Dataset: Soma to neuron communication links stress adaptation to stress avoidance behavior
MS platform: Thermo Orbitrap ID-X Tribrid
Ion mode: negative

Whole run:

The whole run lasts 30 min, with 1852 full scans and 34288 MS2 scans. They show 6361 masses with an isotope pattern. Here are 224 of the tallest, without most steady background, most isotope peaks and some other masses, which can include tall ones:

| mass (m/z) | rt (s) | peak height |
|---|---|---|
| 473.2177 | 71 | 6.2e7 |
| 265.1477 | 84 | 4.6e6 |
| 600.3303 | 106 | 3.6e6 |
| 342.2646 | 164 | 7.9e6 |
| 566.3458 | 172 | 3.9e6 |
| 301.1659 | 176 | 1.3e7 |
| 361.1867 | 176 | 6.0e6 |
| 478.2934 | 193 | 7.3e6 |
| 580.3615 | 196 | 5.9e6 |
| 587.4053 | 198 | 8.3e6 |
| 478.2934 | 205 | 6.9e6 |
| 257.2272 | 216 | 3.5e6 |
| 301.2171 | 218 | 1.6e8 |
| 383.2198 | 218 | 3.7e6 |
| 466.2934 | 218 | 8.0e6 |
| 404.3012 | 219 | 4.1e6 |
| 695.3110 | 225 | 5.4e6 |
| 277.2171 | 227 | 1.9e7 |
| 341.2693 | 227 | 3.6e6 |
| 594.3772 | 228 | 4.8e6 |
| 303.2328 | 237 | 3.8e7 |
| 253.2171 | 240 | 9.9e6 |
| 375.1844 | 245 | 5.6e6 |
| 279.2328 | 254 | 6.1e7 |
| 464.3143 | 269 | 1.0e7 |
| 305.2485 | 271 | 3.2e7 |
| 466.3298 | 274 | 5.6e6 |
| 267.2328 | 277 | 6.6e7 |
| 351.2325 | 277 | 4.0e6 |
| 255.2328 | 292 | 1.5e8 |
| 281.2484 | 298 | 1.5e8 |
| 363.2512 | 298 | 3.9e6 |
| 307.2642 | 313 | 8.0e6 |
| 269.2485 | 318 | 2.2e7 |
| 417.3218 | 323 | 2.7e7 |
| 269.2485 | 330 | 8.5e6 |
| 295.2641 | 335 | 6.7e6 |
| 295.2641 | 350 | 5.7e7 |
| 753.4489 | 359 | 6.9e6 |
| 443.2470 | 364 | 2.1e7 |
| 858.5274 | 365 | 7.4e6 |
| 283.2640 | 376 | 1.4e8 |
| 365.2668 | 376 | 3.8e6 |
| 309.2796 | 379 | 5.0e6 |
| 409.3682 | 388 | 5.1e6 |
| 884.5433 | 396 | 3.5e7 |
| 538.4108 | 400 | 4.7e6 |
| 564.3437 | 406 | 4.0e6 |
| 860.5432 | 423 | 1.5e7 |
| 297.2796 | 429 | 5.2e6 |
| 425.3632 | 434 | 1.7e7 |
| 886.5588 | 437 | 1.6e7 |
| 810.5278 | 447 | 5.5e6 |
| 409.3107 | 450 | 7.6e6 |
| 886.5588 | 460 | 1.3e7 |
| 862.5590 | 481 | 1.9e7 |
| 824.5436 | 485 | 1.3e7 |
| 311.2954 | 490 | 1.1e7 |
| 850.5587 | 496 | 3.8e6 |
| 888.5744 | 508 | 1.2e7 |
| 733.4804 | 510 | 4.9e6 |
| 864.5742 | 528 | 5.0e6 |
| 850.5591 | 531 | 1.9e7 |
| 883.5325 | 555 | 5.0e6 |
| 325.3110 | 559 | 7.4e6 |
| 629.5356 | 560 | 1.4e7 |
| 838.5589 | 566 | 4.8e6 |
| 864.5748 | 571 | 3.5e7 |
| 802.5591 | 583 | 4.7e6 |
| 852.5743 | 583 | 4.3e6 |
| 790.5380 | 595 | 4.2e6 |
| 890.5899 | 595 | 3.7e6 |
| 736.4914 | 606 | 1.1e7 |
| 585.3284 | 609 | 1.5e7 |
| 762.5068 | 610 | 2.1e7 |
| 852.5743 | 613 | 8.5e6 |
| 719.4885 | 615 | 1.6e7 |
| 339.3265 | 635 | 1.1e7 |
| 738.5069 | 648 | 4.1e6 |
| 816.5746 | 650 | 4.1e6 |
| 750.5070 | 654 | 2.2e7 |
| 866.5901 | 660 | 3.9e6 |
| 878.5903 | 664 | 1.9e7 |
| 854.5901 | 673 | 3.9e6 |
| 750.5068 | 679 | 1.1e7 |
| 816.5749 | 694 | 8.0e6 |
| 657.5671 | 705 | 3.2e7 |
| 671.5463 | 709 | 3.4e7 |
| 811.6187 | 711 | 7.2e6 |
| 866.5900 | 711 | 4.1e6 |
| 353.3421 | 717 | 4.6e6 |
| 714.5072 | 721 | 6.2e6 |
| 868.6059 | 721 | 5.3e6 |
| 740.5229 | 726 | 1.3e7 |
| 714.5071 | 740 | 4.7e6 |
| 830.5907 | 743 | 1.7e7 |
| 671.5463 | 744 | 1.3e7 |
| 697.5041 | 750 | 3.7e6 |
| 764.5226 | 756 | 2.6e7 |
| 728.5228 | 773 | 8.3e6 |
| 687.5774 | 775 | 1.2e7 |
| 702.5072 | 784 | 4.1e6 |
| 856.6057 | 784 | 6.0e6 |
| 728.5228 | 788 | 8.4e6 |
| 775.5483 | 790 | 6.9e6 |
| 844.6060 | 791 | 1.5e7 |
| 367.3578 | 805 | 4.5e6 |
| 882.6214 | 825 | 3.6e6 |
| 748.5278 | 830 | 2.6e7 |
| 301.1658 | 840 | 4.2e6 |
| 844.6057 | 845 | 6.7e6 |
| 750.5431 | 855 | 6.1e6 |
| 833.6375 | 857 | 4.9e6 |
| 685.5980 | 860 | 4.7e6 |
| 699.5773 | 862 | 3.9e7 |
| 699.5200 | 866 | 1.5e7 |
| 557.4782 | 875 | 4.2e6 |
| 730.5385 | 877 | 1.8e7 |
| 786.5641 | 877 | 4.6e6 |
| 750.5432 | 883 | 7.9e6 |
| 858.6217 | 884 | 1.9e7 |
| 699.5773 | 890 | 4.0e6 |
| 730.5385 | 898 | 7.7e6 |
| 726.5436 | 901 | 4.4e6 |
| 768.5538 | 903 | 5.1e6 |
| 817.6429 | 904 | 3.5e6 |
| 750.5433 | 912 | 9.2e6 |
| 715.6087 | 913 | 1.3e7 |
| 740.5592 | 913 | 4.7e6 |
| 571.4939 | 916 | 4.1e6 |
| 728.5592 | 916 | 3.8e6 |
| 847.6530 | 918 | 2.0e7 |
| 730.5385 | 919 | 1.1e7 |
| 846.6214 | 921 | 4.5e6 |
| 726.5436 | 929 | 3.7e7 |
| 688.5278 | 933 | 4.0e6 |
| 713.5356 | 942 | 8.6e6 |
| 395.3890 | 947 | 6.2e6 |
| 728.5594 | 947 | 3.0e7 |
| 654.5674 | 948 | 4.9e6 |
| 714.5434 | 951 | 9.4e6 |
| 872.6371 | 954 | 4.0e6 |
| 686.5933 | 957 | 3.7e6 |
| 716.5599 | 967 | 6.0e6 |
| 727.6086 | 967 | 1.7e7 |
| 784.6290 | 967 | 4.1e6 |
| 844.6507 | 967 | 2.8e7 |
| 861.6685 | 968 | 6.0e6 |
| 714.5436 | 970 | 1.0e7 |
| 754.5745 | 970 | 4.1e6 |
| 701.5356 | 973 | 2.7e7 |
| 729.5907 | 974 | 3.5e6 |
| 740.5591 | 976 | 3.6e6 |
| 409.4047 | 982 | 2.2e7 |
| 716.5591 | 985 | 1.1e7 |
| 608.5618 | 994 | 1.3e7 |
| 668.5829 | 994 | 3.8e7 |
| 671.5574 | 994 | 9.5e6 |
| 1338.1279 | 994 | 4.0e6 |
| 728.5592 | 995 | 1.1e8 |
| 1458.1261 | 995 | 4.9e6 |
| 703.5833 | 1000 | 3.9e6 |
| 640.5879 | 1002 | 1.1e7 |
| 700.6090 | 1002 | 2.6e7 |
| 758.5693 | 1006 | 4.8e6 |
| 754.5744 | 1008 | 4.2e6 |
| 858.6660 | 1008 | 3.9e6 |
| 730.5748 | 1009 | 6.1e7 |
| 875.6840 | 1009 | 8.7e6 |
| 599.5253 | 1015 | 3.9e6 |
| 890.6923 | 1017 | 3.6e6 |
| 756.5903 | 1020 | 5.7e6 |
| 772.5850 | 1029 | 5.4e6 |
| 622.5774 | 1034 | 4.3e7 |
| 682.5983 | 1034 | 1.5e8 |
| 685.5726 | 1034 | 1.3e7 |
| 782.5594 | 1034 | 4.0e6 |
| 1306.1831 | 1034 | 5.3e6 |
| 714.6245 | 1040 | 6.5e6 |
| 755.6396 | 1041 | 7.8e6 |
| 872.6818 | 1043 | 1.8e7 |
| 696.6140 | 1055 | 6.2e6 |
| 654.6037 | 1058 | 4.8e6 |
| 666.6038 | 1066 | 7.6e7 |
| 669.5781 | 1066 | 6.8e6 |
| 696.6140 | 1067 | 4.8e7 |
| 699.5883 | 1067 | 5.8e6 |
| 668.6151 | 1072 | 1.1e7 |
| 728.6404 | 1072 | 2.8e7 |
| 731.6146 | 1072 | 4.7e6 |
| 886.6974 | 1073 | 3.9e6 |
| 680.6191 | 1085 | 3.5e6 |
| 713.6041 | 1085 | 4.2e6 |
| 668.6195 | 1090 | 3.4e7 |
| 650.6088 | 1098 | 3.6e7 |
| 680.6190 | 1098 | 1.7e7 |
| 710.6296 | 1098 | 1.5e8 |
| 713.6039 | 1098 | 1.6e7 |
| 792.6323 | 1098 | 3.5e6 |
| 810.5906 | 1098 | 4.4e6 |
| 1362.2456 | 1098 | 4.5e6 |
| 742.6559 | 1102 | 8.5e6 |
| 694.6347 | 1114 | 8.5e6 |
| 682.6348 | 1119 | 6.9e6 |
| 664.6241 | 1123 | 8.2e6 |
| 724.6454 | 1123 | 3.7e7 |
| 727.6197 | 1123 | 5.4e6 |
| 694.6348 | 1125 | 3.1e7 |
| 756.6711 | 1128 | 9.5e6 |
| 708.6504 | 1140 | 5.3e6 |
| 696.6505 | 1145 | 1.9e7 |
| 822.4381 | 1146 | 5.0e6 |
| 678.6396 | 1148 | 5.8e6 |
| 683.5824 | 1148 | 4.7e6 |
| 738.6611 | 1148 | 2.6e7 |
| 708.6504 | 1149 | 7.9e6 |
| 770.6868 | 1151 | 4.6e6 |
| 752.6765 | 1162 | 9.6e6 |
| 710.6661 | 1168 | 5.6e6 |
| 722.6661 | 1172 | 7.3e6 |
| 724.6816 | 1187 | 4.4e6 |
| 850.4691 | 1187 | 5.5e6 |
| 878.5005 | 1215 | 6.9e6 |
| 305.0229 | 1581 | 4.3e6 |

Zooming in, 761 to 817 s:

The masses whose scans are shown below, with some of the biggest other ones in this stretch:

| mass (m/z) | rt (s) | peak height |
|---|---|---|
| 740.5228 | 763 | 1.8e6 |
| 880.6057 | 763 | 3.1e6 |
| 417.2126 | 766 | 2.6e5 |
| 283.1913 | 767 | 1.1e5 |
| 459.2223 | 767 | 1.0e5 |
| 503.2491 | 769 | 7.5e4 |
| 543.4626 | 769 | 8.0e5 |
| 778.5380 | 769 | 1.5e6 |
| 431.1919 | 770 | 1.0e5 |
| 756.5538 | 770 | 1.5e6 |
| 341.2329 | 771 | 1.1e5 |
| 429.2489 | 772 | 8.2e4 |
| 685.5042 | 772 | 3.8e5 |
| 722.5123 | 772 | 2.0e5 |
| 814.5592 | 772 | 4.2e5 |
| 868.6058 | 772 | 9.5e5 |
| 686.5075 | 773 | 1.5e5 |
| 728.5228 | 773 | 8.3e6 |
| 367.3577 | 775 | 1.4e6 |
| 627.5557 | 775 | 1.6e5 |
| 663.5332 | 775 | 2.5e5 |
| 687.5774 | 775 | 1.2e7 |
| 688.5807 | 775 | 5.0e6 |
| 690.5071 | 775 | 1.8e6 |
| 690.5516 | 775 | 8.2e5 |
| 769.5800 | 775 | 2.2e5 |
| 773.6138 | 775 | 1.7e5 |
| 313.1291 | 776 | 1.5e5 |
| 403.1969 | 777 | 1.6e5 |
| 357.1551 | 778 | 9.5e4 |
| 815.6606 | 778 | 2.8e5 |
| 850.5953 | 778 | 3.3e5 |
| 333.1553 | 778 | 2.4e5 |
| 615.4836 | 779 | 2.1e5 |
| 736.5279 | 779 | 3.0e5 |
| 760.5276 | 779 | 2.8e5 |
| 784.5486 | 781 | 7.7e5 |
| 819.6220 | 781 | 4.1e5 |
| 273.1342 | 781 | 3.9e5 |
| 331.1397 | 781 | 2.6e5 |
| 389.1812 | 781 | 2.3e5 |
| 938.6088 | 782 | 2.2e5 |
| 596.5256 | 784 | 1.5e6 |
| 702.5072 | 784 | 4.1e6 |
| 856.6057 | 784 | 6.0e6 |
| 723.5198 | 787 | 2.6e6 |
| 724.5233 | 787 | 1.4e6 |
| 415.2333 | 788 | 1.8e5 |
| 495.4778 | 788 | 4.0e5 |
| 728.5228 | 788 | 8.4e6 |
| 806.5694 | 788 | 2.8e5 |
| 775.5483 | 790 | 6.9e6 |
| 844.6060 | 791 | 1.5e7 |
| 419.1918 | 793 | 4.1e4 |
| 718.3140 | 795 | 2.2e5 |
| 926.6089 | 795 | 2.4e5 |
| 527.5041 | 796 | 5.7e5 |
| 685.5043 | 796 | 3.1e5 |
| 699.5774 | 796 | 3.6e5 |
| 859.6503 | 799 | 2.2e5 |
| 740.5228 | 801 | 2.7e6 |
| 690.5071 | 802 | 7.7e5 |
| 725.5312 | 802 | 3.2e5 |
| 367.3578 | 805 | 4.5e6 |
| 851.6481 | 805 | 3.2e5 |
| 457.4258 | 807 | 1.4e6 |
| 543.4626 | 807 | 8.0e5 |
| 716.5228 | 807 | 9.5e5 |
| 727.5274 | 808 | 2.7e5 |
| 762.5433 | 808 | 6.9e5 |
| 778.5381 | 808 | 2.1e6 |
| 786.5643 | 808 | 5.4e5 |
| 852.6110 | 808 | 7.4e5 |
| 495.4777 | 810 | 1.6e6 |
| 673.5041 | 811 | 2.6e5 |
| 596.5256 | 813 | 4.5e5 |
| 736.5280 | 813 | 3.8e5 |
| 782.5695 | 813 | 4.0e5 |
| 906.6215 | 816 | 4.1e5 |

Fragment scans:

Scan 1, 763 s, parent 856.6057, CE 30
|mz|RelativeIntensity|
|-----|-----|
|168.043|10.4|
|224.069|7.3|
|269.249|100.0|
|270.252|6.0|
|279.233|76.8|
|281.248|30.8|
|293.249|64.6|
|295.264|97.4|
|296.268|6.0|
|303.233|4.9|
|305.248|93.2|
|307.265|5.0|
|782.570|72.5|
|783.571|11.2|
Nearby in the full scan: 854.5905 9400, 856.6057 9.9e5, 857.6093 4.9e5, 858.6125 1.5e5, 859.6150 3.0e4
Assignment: phosphatidylcholine; PC 37:3; C45H84NO8P; [M+CH3COO]-.
Assigned peaks: 168.043 C4H11NO4P- | 224.069 C7H15NO5P- | 269.249 C17H33O2- | 279.233 C18H31O2- | 281.248 C18H33O2- | 293.249 C19H33O2- | 295.264 C19H35O2- | 303.233 C20H31O2- | 305.248 C20H33O2- | 782.570 C44H81NO8P- (loss of C3H6O2)

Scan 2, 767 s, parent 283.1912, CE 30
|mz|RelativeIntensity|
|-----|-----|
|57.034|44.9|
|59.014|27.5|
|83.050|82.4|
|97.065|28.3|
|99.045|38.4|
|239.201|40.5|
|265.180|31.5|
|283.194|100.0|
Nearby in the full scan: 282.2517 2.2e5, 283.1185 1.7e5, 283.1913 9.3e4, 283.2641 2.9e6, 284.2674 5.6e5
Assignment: Likely formula C16H28O4 ([M-H]-, ion C16H27O4-). The spectrum may be mixed.
Assigned peaks: 57.034 C3H5O- | 59.014 C2H3O2- | 83.050 C5H7O- | 97.065 C6H9O- | 99.045 C5H7O2- | 239.201 C15H27O2- (loss of CO2) | 283.194 C16H27O4- (precursor)

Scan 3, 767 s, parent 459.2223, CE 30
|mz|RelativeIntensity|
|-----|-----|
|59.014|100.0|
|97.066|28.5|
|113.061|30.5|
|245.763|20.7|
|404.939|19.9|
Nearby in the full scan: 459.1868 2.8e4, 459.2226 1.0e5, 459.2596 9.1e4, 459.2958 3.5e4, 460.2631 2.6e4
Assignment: The ion is C22H35O10-. This scan alone may not settle the call. The spectrum may be mixed.
Assigned peaks: 59.014 C2H3O2- | 97.066 C6H9O- | 113.061 C6H9O2-

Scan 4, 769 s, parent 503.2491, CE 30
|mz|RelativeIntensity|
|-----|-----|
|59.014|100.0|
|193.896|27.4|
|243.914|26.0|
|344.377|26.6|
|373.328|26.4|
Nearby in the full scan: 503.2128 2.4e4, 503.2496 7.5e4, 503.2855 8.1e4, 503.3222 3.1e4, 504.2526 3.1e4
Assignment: Ion formula probably C24H39O11-. Another ion of the same compound would help confirm this. Much of the strong signal is not assigned to this ion. The spectrum may be mixed.

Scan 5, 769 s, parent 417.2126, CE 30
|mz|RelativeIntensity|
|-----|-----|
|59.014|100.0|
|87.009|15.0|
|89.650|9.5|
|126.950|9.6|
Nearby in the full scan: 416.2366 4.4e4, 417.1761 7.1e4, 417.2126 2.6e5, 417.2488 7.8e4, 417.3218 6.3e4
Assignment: The ion is C20H33O9-. This scan alone may not settle the call.
Assigned peaks: 59.014 C2H3O2- | 87.009 C3H3O3-

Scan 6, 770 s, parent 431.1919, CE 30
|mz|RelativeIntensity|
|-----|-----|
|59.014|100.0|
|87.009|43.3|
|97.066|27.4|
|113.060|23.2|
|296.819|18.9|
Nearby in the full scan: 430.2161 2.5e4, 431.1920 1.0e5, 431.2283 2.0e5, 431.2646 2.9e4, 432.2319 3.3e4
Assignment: Ion formula probably C20H31O10-. The spectrum may be mixed.
Assigned peaks: 59.014 C2H3O2- | 87.009 C3H3O3- | 97.066 C6H9O- | 113.060 C6H9O2-

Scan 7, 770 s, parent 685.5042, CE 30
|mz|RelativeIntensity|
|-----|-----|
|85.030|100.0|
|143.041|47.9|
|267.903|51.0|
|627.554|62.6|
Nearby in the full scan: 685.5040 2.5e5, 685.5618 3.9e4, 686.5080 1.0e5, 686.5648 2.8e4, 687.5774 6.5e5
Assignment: Ion formula probably C42H69O7-. This scan alone may not settle the call. Much of the strong signal is not assigned to this ion.

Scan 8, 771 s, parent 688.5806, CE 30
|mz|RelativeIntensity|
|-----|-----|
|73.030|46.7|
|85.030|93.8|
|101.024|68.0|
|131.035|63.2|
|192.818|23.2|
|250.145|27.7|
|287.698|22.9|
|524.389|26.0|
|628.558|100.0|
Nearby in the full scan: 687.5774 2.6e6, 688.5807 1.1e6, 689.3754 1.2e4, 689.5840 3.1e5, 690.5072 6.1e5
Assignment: Ion formula probably C40H79O8-. The selected precursor is its M+1 isotope peak.

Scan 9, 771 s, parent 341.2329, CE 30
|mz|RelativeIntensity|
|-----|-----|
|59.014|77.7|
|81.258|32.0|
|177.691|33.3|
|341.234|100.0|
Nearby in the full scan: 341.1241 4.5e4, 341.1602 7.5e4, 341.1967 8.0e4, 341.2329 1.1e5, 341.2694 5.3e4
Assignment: The ion is C19H33O5-. This scan alone may not settle the call. The spectrum may be mixed.
Assigned peaks: 59.014 C2H3O2- | 341.234 C19H33O5- (precursor)

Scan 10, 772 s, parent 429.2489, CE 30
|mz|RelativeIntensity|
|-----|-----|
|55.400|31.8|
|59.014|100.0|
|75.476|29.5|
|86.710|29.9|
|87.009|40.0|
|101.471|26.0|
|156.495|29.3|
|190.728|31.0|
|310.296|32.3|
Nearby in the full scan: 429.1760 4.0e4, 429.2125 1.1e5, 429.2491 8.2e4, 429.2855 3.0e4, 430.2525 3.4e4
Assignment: Ion formula probably C22H37O8-. Much of the strong signal is not assigned to this ion. The spectrum may be mixed.

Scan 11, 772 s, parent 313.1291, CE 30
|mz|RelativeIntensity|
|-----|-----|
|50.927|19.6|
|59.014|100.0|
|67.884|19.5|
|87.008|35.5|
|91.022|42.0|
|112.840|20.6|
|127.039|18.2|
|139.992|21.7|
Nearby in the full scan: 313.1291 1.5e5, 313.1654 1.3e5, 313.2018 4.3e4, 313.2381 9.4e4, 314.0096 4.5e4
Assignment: Ion formula probably C15H21O7-. This scan alone may not settle the call. The spectrum may be mixed.
Assigned peaks: 59.014 C2H3O2- | 87.008 C3H3O3- | 127.039 C6H7O3-

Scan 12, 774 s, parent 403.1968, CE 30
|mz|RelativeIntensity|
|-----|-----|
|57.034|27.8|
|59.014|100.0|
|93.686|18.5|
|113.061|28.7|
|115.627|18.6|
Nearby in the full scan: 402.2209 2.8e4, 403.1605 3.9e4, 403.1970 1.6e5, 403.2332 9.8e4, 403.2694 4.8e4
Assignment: The ion is C19H31O9-. The spectrum may be mixed.
Assigned peaks: 57.034 C3H5O- | 59.014 C2H3O2- | 113.061 C6H9O2-

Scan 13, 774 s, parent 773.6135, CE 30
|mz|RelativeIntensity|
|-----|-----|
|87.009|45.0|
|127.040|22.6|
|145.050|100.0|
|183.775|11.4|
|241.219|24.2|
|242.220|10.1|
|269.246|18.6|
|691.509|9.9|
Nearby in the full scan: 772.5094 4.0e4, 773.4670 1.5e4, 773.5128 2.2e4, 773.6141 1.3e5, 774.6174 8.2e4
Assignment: Formula: undetermined. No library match.

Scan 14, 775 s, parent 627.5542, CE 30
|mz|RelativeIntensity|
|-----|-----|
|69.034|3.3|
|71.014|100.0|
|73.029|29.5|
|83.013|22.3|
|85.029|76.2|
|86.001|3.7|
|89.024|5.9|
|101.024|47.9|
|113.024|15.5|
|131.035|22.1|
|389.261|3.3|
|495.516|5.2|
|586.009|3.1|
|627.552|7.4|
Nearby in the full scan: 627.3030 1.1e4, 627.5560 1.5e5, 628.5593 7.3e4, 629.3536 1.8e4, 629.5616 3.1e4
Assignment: Tentative formulas, best first: C38H75O6- 0.67. If C38H75O6-: fragment formulas: 131.035 C5H7O4-, 113.024 C5H5O3-, 101.024 C4H5O3-, 89.024 C3H5O3-, 85.029 C4H5O2-, 83.013 C4H3O2-, 73.029 C3H5O2-, 71.014 C3H3O2-. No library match.

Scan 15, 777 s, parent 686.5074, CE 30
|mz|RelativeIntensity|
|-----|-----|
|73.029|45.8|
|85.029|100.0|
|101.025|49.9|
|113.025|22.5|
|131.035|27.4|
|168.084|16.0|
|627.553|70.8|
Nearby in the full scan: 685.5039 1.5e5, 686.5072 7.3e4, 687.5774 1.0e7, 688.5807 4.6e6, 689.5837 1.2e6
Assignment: Ion formula probably C42H69O7-.

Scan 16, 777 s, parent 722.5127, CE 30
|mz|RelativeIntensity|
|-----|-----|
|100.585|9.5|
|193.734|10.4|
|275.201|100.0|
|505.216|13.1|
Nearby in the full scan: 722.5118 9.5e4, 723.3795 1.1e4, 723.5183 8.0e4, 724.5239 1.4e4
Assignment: A weak lead: PE O-36:5, C41H74NO7P, [M-H]-. This scan alone may not settle the call.
Assigned peaks: 275.201 C18H27O2-

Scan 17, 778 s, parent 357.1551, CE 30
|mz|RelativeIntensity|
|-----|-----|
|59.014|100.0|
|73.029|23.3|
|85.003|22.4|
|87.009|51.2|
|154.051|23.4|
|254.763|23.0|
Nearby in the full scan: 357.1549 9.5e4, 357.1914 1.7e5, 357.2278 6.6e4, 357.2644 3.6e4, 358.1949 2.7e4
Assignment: The ion is C17H25O8-.
Assigned peaks: 59.014 C2H3O2- | 73.029 C3H5O2- | 87.009 C3H3O3-

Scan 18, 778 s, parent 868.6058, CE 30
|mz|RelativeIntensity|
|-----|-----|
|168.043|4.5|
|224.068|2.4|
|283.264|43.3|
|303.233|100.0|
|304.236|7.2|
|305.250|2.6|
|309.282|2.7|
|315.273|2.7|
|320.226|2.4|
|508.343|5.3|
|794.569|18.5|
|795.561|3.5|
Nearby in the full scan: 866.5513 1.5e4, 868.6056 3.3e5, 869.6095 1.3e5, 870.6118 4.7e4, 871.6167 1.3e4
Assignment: phosphatidylcholine; PC 18:0_20:4; C46H84NO8P; [M+CH3COO]-. Chain lengths come from the fragments; sn-positions and double-bond positions are open.
Assigned peaks: 168.043 C4H11NO4P- | 283.264 C18H35O2- | 303.233 C20H31O2- | 794.569 C45H81NO8P- (loss of C3H6O2)

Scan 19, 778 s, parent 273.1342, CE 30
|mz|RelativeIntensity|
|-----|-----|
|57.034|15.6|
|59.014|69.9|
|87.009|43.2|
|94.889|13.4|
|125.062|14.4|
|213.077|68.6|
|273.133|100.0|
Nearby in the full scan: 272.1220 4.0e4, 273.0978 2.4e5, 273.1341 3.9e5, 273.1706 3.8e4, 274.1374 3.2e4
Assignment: The ion is C13H21O6-.
Assigned peaks: 57.034 C3H5O- | 59.014 C2H3O2- | 87.009 C3H3O3- | 125.062 C7H9O2- | 213.077 C10H13O5- (loss of C3H8O) | 273.133 C13H21O6- (precursor)

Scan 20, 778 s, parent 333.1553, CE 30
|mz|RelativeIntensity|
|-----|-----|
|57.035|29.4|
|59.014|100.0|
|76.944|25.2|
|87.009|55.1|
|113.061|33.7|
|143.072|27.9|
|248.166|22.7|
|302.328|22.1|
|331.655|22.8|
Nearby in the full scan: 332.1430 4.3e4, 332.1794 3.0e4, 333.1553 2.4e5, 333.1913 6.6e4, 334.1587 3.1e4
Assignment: The ion is C15H25O8-.
Assigned peaks: 57.035 C3H5O- | 59.014 C2H3O2- | 87.009 C3H3O3- | 113.061 C6H9O2- | 143.072 C7H11O3-

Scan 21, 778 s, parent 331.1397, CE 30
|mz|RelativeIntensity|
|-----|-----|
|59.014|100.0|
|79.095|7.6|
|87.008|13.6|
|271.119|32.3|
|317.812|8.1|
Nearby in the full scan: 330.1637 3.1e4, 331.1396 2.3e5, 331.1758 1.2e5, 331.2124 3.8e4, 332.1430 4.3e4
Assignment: The ion is C15H23O8-.
Assigned peaks: 59.014 C2H3O2- | 87.008 C3H3O3- | 271.119 C13H19O6- (loss of C2H4O2)

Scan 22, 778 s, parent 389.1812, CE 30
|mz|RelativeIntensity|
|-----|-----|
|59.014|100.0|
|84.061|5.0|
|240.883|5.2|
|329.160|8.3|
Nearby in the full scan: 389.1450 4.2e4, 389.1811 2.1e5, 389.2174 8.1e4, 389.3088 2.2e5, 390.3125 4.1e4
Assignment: The ion is C18H29O9-.
Assigned peaks: 59.014 C2H3O2- | 329.160 C16H25O7- (loss of C2H4O2)

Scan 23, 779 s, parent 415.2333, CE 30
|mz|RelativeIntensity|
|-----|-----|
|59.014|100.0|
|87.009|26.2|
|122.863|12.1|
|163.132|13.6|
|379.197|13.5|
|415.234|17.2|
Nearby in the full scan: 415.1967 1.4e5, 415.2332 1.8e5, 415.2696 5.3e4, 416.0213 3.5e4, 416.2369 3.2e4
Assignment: The ion is C21H35O8-.
Assigned peaks: 59.014 C2H3O2- | 87.009 C3H3O3- | 415.234 C21H35O8- (precursor)

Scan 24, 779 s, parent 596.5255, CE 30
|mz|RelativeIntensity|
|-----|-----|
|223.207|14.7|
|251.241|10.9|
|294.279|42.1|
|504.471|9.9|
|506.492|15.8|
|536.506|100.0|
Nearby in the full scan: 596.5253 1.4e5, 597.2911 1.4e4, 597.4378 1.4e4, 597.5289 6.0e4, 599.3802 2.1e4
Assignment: The ion is C36H70NO5-.

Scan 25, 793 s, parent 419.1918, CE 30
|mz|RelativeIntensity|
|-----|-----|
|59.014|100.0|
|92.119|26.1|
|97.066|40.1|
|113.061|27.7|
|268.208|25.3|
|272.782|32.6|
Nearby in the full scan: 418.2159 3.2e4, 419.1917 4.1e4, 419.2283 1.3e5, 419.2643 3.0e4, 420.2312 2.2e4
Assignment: The ion is C19H31O10-. Another ion of the same compound would help confirm this.
Assigned peaks: 59.014 C2H3O2- | 97.066 C6H9O- | 113.061 C6H9O2-

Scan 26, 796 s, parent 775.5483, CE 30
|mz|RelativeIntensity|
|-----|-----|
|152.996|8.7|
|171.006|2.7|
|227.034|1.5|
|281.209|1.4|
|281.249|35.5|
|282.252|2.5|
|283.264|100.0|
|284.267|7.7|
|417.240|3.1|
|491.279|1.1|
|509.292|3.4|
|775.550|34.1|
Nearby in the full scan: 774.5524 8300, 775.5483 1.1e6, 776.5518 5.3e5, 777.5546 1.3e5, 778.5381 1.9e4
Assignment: The fragments point to phosphatidylglycerol (or its isomer BMP): PG 18:0_18:1, C42H81O10P, [M-H]-.
Assigned peaks: 152.996 C3H6O5P- | 281.249 C18H33O2- | 283.264 C18H35O2- | 775.550 C42H80O10P- (precursor)

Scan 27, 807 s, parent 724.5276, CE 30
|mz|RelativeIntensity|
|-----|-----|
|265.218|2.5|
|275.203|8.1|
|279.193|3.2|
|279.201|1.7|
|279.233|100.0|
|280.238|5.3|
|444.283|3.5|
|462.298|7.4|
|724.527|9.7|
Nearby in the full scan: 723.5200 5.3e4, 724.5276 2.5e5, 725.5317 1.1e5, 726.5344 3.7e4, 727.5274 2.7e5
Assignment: Likely formula C41H76NO7P ([M-H]-, ion C41H75NO7P-). Likely class: Glycerophospholipids.
Assigned peaks: 275.203 C18H27O2- | 279.233 C18H31O2- | 462.298 C23H45NO6P- | 724.527 C41H75NO7P- (precursor)

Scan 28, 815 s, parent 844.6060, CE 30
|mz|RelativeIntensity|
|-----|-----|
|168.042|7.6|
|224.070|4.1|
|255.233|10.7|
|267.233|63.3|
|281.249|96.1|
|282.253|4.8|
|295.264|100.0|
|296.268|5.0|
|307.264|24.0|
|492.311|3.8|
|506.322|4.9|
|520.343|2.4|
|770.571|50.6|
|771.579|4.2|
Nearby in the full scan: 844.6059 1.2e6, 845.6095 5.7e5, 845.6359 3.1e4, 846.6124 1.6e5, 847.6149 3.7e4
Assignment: [M+CH3COO]- of PC 36:2, C44H84NO8P (rule-based lipid annotation).
Assigned peaks: 168.042 C4H11NO4P- | 224.070 C7H15NO5P- | 255.233 C16H31O2- | 267.233 C17H31O2- | 281.249 C18H33O2- | 295.264 C19H35O2- | 307.264 C20H35O2- | 770.571 C43H81NO8P- (loss of C3H6O2)

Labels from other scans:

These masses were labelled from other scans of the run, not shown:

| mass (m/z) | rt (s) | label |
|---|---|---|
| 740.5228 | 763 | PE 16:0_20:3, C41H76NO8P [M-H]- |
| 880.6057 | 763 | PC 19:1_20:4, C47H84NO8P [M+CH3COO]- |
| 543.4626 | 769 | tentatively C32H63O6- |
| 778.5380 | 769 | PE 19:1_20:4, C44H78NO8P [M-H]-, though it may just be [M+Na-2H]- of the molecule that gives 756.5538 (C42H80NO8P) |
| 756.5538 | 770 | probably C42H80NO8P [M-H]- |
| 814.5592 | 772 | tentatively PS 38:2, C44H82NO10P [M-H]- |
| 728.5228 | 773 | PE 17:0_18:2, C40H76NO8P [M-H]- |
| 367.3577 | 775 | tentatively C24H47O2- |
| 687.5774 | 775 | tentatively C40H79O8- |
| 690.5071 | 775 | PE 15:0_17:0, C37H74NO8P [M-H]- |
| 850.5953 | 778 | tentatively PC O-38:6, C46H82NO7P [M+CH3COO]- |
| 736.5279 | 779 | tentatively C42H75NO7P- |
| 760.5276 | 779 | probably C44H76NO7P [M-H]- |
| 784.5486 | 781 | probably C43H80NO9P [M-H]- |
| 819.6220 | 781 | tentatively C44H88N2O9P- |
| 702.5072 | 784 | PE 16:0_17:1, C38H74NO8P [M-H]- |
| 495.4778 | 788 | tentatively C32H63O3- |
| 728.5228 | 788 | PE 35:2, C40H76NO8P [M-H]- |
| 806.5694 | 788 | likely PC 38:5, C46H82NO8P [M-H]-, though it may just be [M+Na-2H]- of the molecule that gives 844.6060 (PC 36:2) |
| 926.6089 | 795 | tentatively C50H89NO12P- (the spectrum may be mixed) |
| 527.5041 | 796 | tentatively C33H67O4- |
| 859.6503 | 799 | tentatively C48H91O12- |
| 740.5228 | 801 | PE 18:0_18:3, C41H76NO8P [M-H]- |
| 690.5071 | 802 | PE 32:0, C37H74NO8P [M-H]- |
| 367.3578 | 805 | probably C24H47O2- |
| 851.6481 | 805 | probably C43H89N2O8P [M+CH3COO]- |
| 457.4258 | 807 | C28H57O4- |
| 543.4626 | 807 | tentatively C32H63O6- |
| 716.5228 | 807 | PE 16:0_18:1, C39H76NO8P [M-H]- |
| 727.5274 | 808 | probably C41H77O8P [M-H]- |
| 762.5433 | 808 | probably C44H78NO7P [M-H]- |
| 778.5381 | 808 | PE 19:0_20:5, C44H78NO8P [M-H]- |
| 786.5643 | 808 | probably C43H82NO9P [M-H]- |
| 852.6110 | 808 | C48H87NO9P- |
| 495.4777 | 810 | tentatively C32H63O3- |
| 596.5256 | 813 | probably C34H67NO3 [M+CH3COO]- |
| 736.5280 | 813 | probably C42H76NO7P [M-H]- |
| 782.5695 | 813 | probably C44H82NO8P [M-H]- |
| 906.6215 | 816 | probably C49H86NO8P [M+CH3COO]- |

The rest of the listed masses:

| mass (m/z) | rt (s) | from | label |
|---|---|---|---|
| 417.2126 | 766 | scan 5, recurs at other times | probably C20H33O9- (perhaps background, or a peak's tail) |
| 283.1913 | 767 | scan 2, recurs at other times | probably C16H28O4 [M-H]- (the spectrum may be mixed) (perhaps background, or a peak's tail) |
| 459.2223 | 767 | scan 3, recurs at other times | probably C22H35O10- (the spectrum may be mixed) (perhaps background, or a peak's tail) |
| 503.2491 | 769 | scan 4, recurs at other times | tentatively C24H39O11- (the spectrum may be mixed) (perhaps background, or a peak's tail) |
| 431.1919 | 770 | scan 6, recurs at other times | tentatively C20H31O10- (the spectrum may be mixed) (perhaps background, or a peak's tail) |
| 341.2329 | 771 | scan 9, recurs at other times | probably C19H33O5- (the spectrum may be mixed) (perhaps background, or a peak's tail) |
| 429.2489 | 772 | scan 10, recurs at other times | tentatively C22H37O8- (the spectrum may be mixed) (perhaps background, or a peak's tail) |
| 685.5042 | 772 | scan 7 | tentatively C42H69O7- (the spectrum may be mixed) |
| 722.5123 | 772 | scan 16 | tentatively PE O-36:5, C41H74NO7P [M-H]- |
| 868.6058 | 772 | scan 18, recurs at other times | PC 18:0_20:4, C46H84NO8P [M+CH3COO]- (perhaps background, or a peak's tail) |
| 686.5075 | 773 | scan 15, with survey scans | probably an isotope peak of 685.5042 |
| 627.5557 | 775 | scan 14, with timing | probably [M-H]- of the molecule that gives 687.5774 (tentatively C38H76O6) |
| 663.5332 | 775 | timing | probably [M+Cl]- of the molecule that gives 687.5774 (tentatively C38H76O6) |
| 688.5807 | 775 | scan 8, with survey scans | probably an isotope peak of 687.5774 |
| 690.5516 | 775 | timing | probably [M+NO3]- of the molecule that gives 687.5774 (tentatively C38H76O6) |
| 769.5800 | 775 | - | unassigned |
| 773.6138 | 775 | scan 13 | unassigned |
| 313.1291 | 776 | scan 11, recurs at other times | tentatively C15H21O7- (the spectrum may be mixed) (perhaps background, or a peak's tail) |
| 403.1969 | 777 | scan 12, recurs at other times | C19H31O9- (the spectrum may be mixed) (perhaps background, or a peak's tail) |
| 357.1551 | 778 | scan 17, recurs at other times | C17H25O8- (perhaps background, or a peak's tail) |
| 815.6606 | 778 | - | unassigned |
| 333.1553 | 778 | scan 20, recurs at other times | C15H25O8- (perhaps background, or a peak's tail) |
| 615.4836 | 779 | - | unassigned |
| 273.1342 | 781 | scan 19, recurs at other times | C13H21O6- (perhaps background, or a peak's tail) |
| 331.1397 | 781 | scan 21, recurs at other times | C15H23O8- (perhaps background, or a peak's tail) |
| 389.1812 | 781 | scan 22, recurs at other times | C18H29O9- (perhaps background, or a peak's tail) |
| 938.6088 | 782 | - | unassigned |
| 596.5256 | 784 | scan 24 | probably C36H70NO5- |
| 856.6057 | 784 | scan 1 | PC 37:3, C45H84NO8P [M+CH3COO]- |
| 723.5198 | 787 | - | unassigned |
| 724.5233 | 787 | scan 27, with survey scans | probably an isotope peak of 723.5198, and not the ion that its scan alone suggests |
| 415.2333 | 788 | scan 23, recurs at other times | C21H35O8- (perhaps background, or a peak's tail) |
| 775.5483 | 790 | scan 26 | PG 18:0_18:1 or its isomer BMP, C42H81O10P [M-H]- |
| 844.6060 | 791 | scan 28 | PC 36:2, C44H84NO8P [M+CH3COO]- |
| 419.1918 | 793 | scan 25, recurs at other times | probably C19H31O10- (perhaps background, or a peak's tail) |
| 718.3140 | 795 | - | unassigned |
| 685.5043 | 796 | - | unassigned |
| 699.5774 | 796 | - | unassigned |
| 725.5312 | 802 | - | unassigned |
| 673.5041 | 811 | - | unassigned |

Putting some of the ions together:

- At 775 s, 4 masses probably come from one molecule, C38H76O6: 687.5774 [M+CH3COO]-, 627.5557 [M-H]-, 663.5332 [M+Cl]- and 690.5516 [M+NO3]-.